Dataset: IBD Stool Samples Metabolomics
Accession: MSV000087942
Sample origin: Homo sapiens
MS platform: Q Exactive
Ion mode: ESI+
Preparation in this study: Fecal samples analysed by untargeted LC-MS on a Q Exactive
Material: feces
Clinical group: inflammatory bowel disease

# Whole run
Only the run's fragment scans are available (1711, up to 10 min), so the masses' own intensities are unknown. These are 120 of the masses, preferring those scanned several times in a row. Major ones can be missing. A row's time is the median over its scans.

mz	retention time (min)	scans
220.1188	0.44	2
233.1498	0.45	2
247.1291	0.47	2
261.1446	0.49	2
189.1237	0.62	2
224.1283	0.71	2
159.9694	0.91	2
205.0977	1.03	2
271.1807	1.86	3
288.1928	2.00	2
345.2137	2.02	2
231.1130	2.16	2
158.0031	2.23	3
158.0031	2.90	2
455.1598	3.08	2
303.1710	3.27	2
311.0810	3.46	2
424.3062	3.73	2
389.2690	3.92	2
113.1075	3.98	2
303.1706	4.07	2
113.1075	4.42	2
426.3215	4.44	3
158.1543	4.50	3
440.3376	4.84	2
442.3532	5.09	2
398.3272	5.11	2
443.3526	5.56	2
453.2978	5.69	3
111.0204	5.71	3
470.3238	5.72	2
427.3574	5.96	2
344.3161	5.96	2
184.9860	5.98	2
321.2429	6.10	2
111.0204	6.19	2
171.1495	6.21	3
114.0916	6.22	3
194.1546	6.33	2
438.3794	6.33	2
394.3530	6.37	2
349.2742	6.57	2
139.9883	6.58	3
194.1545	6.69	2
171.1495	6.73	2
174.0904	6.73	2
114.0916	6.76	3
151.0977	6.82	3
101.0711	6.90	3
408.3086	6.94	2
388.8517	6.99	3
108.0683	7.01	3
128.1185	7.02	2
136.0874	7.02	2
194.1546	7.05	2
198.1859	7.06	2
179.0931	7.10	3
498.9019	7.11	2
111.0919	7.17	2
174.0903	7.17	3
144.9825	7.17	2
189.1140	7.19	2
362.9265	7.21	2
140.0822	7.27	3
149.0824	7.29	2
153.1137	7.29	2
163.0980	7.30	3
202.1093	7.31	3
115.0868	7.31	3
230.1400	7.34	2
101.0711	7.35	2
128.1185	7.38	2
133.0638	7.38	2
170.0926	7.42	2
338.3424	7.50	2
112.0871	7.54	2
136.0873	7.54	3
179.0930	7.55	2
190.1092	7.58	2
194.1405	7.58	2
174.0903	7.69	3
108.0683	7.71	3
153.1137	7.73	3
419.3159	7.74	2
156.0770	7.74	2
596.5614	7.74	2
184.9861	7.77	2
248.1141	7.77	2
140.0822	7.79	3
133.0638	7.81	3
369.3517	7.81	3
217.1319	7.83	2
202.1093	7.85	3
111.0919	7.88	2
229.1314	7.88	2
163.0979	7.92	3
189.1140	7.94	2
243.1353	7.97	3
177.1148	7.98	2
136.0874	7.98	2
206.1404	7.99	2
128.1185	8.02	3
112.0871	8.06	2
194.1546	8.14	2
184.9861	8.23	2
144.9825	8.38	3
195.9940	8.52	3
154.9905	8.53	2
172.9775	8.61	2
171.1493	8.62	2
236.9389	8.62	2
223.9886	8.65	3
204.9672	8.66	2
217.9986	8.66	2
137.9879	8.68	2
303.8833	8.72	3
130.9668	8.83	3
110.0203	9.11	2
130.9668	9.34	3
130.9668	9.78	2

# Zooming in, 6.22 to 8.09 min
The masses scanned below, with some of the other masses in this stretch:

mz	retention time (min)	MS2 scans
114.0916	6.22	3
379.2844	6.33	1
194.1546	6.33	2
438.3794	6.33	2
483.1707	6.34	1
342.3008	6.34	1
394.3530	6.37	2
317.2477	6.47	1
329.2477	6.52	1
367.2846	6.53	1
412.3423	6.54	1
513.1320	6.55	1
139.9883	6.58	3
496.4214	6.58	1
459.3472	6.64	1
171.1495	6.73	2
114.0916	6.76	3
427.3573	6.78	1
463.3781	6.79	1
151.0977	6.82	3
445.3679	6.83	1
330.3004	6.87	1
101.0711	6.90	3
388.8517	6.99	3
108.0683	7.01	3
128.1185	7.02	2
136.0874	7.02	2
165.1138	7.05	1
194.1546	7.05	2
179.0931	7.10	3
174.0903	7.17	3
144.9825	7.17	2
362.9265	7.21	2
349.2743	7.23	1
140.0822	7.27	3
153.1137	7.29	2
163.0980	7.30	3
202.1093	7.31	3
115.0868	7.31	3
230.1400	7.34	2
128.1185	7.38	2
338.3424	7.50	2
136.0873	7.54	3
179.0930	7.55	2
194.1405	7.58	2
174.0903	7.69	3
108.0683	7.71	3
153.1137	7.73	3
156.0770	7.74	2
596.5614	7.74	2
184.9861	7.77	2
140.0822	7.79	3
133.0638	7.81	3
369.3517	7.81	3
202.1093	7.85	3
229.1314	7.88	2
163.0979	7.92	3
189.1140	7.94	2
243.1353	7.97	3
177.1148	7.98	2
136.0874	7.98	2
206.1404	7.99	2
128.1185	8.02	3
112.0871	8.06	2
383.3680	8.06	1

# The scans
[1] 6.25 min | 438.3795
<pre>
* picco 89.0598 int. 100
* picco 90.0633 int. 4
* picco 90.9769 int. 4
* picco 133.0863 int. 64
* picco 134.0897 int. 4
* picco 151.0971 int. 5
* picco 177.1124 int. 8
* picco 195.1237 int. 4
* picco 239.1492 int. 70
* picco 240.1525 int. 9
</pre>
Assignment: Ion C23H52NO6+, likely [M+NH4]+ of C23H48O6; structure open. Likely class: Organooxygen compounds.
Fragment ions: m/z 239.1492 C10H23O6+ (loss of C13H29N); m/z 195.1237 C8H19O5+; m/z 151.0971 C6H15O4+
Chance of each structure for C23H48O6 [M+NH4]+: 0.13 2-[2-[2-[2-(2-tridecoxyethoxy)ethoxy]ethoxy]ethoxy]ethanol, CCCCCCCCCCCCCOCCOCCOCCOCCOCCO; 0.08 CCCCCCCCCCCC(C)OCCOCCOCCOCCOCCO (in silico); 0.03 CCCCCCCC(CCCCC)OCCOCCOCCOCCOCCO; 0.76 something else

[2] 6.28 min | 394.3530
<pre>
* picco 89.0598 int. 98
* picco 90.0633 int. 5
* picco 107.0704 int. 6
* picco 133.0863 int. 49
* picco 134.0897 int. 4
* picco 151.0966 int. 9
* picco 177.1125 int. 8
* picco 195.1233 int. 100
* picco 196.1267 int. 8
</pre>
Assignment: Ion C21H48NO5+, likely [M+NH4]+ of C21H44O5; structure open. Likely class: Organooxygen compounds.
Fragment ions: m/z 195.1233 C8H19O5+ (loss of C13H29N); m/z 151.0966 C6H15O4+; m/z 107.0704 C4H11O3+
Chance of each structure for C21H44O5 [M+NH4]+: 0.13 2-[2-[2-(2-tridecoxyethoxy)ethoxy]ethoxy]ethanol, CCCCCCCCCCCCCOCCOCCOCCOCCO; 0.06 2-[2-[2-(2-tridecan-7-yloxyethoxy)ethoxy]ethoxy]ethanol, CCCCCCC(CCCCCC)OCCOCCOCCOCCO; 0.04 CCCCCCCCCCCC(C)OCCOCCOCCOCCO (in silico); 0.77 something else

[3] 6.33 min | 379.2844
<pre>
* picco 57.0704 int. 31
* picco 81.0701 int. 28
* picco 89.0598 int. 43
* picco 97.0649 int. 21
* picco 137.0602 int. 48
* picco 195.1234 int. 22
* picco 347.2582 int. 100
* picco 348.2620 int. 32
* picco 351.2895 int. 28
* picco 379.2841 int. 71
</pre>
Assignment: The ion is C23H39O4+.
Fragment ions: m/z 379.2841 C23H39O4+ precursor; m/z 351.2895 C22H39O3+ (loss of CO); m/z 347.2582 C22H35O3+ (loss of CH4O); m/z 137.0602 C8H9O2+; m/z 97.0649 C6H9O+; m/z 81.0701 C6H9+; m/z 57.0704 C4H9+

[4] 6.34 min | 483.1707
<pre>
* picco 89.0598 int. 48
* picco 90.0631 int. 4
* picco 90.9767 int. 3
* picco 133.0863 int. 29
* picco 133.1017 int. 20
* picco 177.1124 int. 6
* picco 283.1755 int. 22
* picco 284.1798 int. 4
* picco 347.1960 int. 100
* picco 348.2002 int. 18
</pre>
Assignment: By mass alone: 133.1017 C10H13+, 133.0863 C6H13O3+, 89.0598 C4H9O2+.

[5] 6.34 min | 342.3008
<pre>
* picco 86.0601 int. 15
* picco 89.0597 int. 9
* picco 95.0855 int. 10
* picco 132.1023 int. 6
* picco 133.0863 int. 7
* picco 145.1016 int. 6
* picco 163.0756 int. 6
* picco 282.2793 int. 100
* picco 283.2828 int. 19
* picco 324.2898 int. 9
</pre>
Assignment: Ion C20H40NO3+, likely [M+H]+ of C20H39NO3; structure open.
Fragment ions: m/z 324.2898 C20H38NO2+ (loss of H2O); m/z 282.2793 C18H36NO+ (loss of C2H4O2); m/z 145.1016 C11H13+; m/z 132.1023 C6H14NO2+; m/z 95.0855 C7H11+; m/z 86.0601 C4H8NO+

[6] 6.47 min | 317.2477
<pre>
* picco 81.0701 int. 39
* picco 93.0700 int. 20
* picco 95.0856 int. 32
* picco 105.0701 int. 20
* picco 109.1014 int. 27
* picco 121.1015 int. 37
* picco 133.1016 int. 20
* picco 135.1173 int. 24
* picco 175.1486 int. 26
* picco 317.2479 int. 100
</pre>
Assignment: The ion is C21H33O2+.
Fragment ions: m/z 317.2479 C21H33O2+ precursor; m/z 175.1486 C13H19+ (loss of C8H14O2); m/z 135.1173 C10H15+ (loss of C11H18O2); m/z 133.1016 C10H13+ (loss of C11H20O2); m/z 121.1015 C9H13+ (loss of C12H20O2); m/z 109.1014 C8H13+; m/z 105.0701 C8H9+; m/z 95.0856 C7H11+; m/z 93.0700 C7H9+; m/z 81.0701 C6H9+

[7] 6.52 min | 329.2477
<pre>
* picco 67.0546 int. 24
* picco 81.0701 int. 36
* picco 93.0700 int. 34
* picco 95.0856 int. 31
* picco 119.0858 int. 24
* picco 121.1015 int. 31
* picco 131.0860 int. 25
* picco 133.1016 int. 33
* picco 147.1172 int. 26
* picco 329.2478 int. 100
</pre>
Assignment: The ion is C22H33O2+. Likely class: Fatty Acyls.
Fragment ions: m/z 329.2478 C22H33O2+ precursor; m/z 147.1172 C11H15+ (loss of C11H18O2); m/z 133.1016 C10H13+ (loss of C12H20O2); m/z 131.0860 C10H11+ (loss of C12H22O2); m/z 121.1015 C9H13+; m/z 119.0858 C9H11+; m/z 95.0856 C7H11+; m/z 93.0700 C7H9+; m/z 81.0701 C6H9+; m/z 67.0546 C5H7+

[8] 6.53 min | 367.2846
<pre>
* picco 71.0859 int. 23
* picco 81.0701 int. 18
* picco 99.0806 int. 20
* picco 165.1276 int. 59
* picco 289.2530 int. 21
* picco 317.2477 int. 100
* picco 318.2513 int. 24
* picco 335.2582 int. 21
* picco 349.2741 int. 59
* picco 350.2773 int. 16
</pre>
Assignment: The ion is C22H39O4+.
Fragment ions: m/z 349.2741 C22H37O3+ (loss of H2O); m/z 335.2582 C21H35O3+ (loss of CH4O); m/z 317.2477 C21H33O2+; m/z 289.2530 C20H33O+ (loss of C2H6O3); m/z 165.1276 C11H17O+; m/z 99.0806 C6H11O+; m/z 81.0701 C6H9+; m/z 71.0859 C5H11+

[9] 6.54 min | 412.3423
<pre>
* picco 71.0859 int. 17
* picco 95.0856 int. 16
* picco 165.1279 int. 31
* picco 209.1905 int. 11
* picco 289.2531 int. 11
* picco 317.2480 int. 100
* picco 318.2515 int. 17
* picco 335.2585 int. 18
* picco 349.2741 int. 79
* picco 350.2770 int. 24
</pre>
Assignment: Ion C24H46NO4+, likely [M+NH4]+ of C24H42O4; structure open.
Fragment ions: m/z 349.2741 C22H37O3+; m/z 335.2585 C21H35O3+; m/z 317.2480 C21H33O2+; m/z 209.1905 C14H25O+; m/z 165.1279 C11H17O+; m/z 95.0856 C7H11+; m/z 71.0859 C5H11+

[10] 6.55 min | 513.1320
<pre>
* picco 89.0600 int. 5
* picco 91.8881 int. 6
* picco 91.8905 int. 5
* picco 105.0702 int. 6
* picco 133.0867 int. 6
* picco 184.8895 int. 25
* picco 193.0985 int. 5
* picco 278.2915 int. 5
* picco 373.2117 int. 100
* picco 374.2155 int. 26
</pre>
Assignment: By mass alone: 133.0867 C6H13O3+, 105.0702 C8H9+, 89.0600 C4H9O2+.

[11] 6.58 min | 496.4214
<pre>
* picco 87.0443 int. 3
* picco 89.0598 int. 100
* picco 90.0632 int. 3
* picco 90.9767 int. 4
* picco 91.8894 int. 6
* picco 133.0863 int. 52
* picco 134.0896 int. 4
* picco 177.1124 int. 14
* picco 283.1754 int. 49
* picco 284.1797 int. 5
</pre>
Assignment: Ion C26H58NO7+, likely [M+NH4]+ of C26H54O7; structure open. Likely class: Organooxygen compounds.
Fragment ions: m/z 283.1754 C12H27O7+

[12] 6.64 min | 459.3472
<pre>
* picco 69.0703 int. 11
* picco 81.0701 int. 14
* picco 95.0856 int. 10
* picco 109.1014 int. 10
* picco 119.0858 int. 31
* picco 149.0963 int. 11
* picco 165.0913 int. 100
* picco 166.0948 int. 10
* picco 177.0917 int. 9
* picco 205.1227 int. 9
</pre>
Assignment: The ion is C29H47O4+. Likely class: Prenol lipids.
Fragment ions: m/z 205.1227 C13H17O2+; m/z 177.0917 C11H13O2+; m/z 165.0913 C10H13O2+; m/z 149.0963 C10H13O+; m/z 119.0858 C9H11+; m/z 109.1014 C8H13+; m/z 95.0856 C7H11+; m/z 81.0701 C6H9+; m/z 69.0703 C5H9+

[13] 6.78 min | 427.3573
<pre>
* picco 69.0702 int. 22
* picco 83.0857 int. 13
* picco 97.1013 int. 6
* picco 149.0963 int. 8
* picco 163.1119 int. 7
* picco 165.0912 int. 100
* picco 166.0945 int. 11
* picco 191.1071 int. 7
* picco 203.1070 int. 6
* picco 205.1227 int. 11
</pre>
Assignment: The ion is C29H47O2+. Likely class: Prenol lipids.
Fragment ions: m/z 205.1227 C13H17O2+; m/z 203.1070 C13H15O2+; m/z 191.1071 C12H15O2+; m/z 165.0912 C10H13O2+; m/z 163.1119 C11H15O+; m/z 149.0963 C10H13O+; m/z 97.1013 C7H13+; m/z 83.0857 C6H11+; m/z 69.0702 C5H9+

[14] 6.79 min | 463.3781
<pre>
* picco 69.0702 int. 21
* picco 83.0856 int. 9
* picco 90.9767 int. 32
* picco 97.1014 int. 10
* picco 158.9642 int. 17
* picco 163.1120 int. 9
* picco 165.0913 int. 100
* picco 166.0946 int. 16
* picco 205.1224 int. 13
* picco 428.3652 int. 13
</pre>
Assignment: [M+H]+ of C29H50O4; a weak lead is Cc1c(C)c2c(c(C)c1O)CCC(C)(CCCC(C)CCCC(C)(O)CCCC(C)(C)O)O2 or something close to it. Likely class: Prenol lipids.
Fragment ions: m/z 428.3652 C29H48O2+•; m/z 205.1224 C13H17O2+; m/z 165.0913 C10H13O2+; m/z 163.1120 C11H15O+; m/z 97.1014 C7H13+; m/z 83.0856 C6H11+; m/z 69.0702 C5H9+
Chance of each structure for C29H50O4 [M+H]+: 0.39 Cc1c(C)c2c(c(C)c1O)CCC(C)(CCCC(C)CCCC(C)(O)CCCC(C)(C)O)O2; 0.06 Cc1c(C)c2c(c(C)c1O)CCC(C)(CCCC(C)CC(O)CC(C)CCCC(C)(C)O)O2; 0.55 something else

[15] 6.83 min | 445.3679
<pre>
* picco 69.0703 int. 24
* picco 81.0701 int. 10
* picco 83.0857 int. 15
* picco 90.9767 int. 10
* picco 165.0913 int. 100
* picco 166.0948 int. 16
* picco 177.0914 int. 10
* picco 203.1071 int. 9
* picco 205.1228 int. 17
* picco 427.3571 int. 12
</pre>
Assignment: Comes out with scan 14, and the two masses fit one molecule, C29H50O4, as [M+H]+ there and [M+H-H2O]+ here. So this ion is probably C29H49O3+.
Fragment ions: m/z 427.3571 C29H47O2+ (loss of H2O); m/z 205.1228 C13H17O2+; m/z 203.1071 C13H15O2+; m/z 177.0914 C11H13O2+; m/z 165.0913 C10H13O2+; m/z 83.0857 C6H11+; m/z 81.0701 C6H9+; m/z 69.0703 C5H9+

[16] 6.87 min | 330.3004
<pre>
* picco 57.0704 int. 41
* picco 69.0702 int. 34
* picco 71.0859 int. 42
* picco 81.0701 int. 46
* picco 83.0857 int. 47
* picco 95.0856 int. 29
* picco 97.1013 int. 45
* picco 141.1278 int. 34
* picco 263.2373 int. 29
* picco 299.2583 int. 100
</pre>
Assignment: The ion is C19H40NO3+.
Fragment ions: m/z 299.2583 C18H35O3+ (loss of CH5N); m/z 263.2373 C18H31O+; m/z 141.1278 C9H17O+ (loss of C10H23NO2); m/z 97.1013 C7H13+; m/z 95.0856 C7H11+; m/z 83.0857 C6H11+; m/z 81.0701 C6H9+; m/z 71.0859 C5H11+; m/z 69.0702 C5H9+; m/z 57.0704 C4H9+

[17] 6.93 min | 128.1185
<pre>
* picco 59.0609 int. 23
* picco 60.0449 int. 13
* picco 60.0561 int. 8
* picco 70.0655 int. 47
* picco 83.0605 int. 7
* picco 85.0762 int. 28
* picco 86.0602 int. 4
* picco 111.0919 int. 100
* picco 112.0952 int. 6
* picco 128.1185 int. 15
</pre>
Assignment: The ion is C6H14N3+.
Fragment ions: m/z 128.1185 C6H14N3+ precursor; m/z 111.0919 C6H11N2+ (loss of NH3); m/z 85.0762 C4H9N2+ (loss of C2H5N); m/z 83.0605 C4H7N2+ (loss of C2H7N); m/z 70.0655 C4H8N+ (loss of C2H6N2); m/z 59.0609 C2H7N2+ (loss of C4H7N)
Chance of each structure for C6H13N3 [M+H]+: 0.10 2-(2-methyl-4,5-dihydroimidazol-1-yl)ethanamine, CC1=NCCN1CCN; 0.90 something else

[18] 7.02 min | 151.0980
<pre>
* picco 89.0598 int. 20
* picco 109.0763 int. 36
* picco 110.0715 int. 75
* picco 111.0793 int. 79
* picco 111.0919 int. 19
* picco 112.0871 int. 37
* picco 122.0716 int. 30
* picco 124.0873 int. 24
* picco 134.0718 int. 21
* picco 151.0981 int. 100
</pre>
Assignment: The ion is C7H11N4+.
Fragment ions: m/z 151.0981 C7H11N4+ precursor; m/z 134.0718 C7H8N3+ (loss of NH3); m/z 124.0873 C6H10N3+ (loss of HCN); m/z 122.0716 C6H8N3+ (loss of CH3N); m/z 112.0871 C5H10N3+ (loss of C2HN); m/z 111.0919 C6H11N2+ (loss of CN2); m/z 110.0715 C5H8N3+ (loss of C2H3N); m/z 109.0763 C6H9N2+ (loss of CH2N2)

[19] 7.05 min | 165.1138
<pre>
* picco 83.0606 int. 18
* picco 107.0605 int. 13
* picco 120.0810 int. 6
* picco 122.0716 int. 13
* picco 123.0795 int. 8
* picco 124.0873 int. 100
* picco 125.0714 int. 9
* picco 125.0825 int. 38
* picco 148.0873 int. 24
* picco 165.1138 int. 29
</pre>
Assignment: The ion is C8H13N4+.
Fragment ions: m/z 165.1138 C8H13N4+ precursor; m/z 148.0873 C8H10N3+ (loss of NH3); m/z 125.0825 C5H9N4+ (loss of C3H4); m/z 124.0873 C6H10N3+ (loss of C2H3N); m/z 122.0716 C6H8N3+ (loss of C2H5N); m/z 107.0605 C6H7N2+ (loss of C2H6N2); m/z 83.0606 C4H7N2+ (loss of C4H6N2)

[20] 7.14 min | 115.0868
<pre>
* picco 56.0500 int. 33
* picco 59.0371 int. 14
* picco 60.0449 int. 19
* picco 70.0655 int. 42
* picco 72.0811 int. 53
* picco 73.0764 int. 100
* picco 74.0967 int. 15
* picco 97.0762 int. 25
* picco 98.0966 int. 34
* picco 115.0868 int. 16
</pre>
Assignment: Ion C5H11N2O+, likely [M+H]+ of C5H10N2O; structure open.
Fragment ions: m/z 115.0868 C5H11N2O+ precursor; m/z 97.0762 C5H9N2+ (loss of H2O); m/z 73.0764 C3H9N2+ (loss of C2H2O); m/z 72.0811 C4H10N+ (loss of HNCO); m/z 70.0655 C4H8N+ (loss of CH3NO); m/z 60.0449 C2H6NO+ (loss of C3H5N); m/z 56.0500 C3H6N+ (loss of C2H5NO)

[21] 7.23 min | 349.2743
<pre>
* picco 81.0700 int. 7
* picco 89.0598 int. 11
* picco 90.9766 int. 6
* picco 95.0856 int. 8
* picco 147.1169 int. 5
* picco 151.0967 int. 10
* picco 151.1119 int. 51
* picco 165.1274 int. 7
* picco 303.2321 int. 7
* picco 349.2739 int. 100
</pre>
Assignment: The ion is C22H37O3+.
Fragment ions: m/z 349.2739 C22H37O3+ precursor; m/z 303.2321 C20H31O2+ (loss of C2H6O); m/z 165.1274 C11H17O+ (loss of C11H20O2); m/z 151.1119 C10H15O+ (loss of C12H22O2); m/z 147.1169 C11H15+; m/z 95.0856 C7H11+; m/z 81.0700 C6H9+

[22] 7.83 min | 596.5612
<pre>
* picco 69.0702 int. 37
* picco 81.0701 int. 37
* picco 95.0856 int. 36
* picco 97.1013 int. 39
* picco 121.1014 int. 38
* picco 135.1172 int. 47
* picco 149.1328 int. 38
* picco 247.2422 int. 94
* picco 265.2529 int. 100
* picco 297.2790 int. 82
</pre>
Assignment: Ion C37H74NO4+, likely [M+NH4]+ of C37H70O4; structure open. Likely class: Fatty Acyls.
Fragment ions: m/z 297.2790 C19H37O2+; m/z 265.2529 C18H33O+; m/z 247.2422 C18H31+; m/z 149.1328 C11H17+; m/z 135.1172 C10H15+; m/z 121.1014 C9H13+; m/z 97.1013 C7H13+; m/z 95.0856 C7H11+; m/z 81.0701 C6H9+; m/z 69.0702 C5H9+

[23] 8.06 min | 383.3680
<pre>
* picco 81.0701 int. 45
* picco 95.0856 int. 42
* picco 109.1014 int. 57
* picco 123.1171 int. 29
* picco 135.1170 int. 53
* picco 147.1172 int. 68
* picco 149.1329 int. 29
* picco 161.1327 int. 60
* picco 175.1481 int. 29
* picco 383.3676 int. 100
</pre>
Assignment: The ion is C28H47+. Likely class: Steroids and steroid derivatives.
Fragment ions: m/z 383.3676 C28H47+ precursor; m/z 175.1481 C13H19+; m/z 161.1327 C12H17+; m/z 149.1329 C11H17+; m/z 147.1172 C11H15+; m/z 135.1170 C10H15+; m/z 123.1171 C9H15+; m/z 109.1014 C8H13+; m/z 95.0856 C7H11+; m/z 81.0701 C6H9+
Chance of each structure: 0.26 Campesterol, CC(C)C(C)CCC(C)C1CCC2C3CC=C4CC(O)CCC4(C)C3CCC12C as [M+H-H2O]+; 0.04 6alpha-hydroxycampestanol, CC(C)C(C)CCC(C)C1CCC2C3CC(O)C4CC(O)CCC4(C)C3CCC12C as [M+H-2H2O]+; 0.70 something else

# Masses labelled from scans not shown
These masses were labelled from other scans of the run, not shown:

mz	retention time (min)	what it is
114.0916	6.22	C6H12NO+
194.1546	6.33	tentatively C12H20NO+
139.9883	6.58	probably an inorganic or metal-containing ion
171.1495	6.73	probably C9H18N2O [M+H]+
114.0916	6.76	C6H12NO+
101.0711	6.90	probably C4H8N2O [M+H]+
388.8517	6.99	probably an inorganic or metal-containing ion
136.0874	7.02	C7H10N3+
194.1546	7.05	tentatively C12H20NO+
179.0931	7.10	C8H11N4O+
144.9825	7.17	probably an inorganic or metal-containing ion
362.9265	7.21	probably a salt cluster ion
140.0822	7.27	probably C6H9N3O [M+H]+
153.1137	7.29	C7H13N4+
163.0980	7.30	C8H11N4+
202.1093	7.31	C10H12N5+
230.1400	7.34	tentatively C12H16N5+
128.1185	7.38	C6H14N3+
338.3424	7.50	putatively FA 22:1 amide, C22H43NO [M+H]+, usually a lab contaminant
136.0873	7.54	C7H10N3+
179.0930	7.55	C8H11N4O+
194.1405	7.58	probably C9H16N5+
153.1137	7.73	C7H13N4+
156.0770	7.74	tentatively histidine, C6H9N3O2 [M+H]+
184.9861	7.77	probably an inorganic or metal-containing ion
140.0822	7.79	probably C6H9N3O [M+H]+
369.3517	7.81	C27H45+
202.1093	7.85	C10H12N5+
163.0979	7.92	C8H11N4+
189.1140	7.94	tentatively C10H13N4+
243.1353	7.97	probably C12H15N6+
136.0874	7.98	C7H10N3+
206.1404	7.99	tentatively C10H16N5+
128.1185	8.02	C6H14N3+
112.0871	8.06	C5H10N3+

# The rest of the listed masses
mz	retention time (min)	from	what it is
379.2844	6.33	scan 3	C23H39O4+
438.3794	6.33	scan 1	probably C23H48O6 [M+NH4]+, in a PEG-type series, so probably a contaminant
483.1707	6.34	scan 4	unlabelled
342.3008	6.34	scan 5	probably C20H39NO3 [M+H]+
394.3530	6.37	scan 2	probably C21H44O5 [M+NH4]+, in a PEG-type series, so probably a contaminant
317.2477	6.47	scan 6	C21H33O2+
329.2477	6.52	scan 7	C22H33O2+
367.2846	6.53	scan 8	C22H39O4+
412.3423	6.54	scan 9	probably C24H42O4 [M+NH4]+
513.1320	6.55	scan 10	unlabelled
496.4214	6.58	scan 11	probably C26H54O7 [M+NH4]+
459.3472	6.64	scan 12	C29H47O4+
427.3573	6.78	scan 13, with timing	probably [M+H-2H2O]+ of the molecule that gives 463.3781 (C29H50O4)
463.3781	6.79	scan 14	tentatively Cc1c(C)c2c(c(C)c1O)CCC(C)(CCCC(C)CCCC(C)(O)CCCC(C)(C)O)O2 or an isomer, C29H50O4 [M+H]+
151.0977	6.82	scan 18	C7H11N4+
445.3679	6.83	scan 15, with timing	probably [M+H-H2O]+ of the molecule that gives 463.3781 (C29H50O4)
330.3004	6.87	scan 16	C19H40NO3+
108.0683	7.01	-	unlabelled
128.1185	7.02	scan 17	C6H14N3+
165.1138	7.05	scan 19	C8H13N4+
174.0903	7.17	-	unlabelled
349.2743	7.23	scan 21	C22H37O3+
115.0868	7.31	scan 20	probably C5H10N2O [M+H]+
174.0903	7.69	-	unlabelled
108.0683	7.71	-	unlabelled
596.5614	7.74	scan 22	probably C37H70O4 [M+NH4]+
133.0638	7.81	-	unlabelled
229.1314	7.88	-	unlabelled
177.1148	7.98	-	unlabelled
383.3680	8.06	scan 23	C28H47+

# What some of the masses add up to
- At 6.79 min, 3 masses probably come from one molecule, tentatively Cc1c(C)c2c(c(C)c1O)CCC(C)(CCCC(C)CCCC(C)(O)CCCC(C)(C)O)O2 or an isomer (C29H50O4): 463.3781 [M+H]+, 445.3679 [M+H-H2O]+ and 427.3573 [M+H-2H2O]+.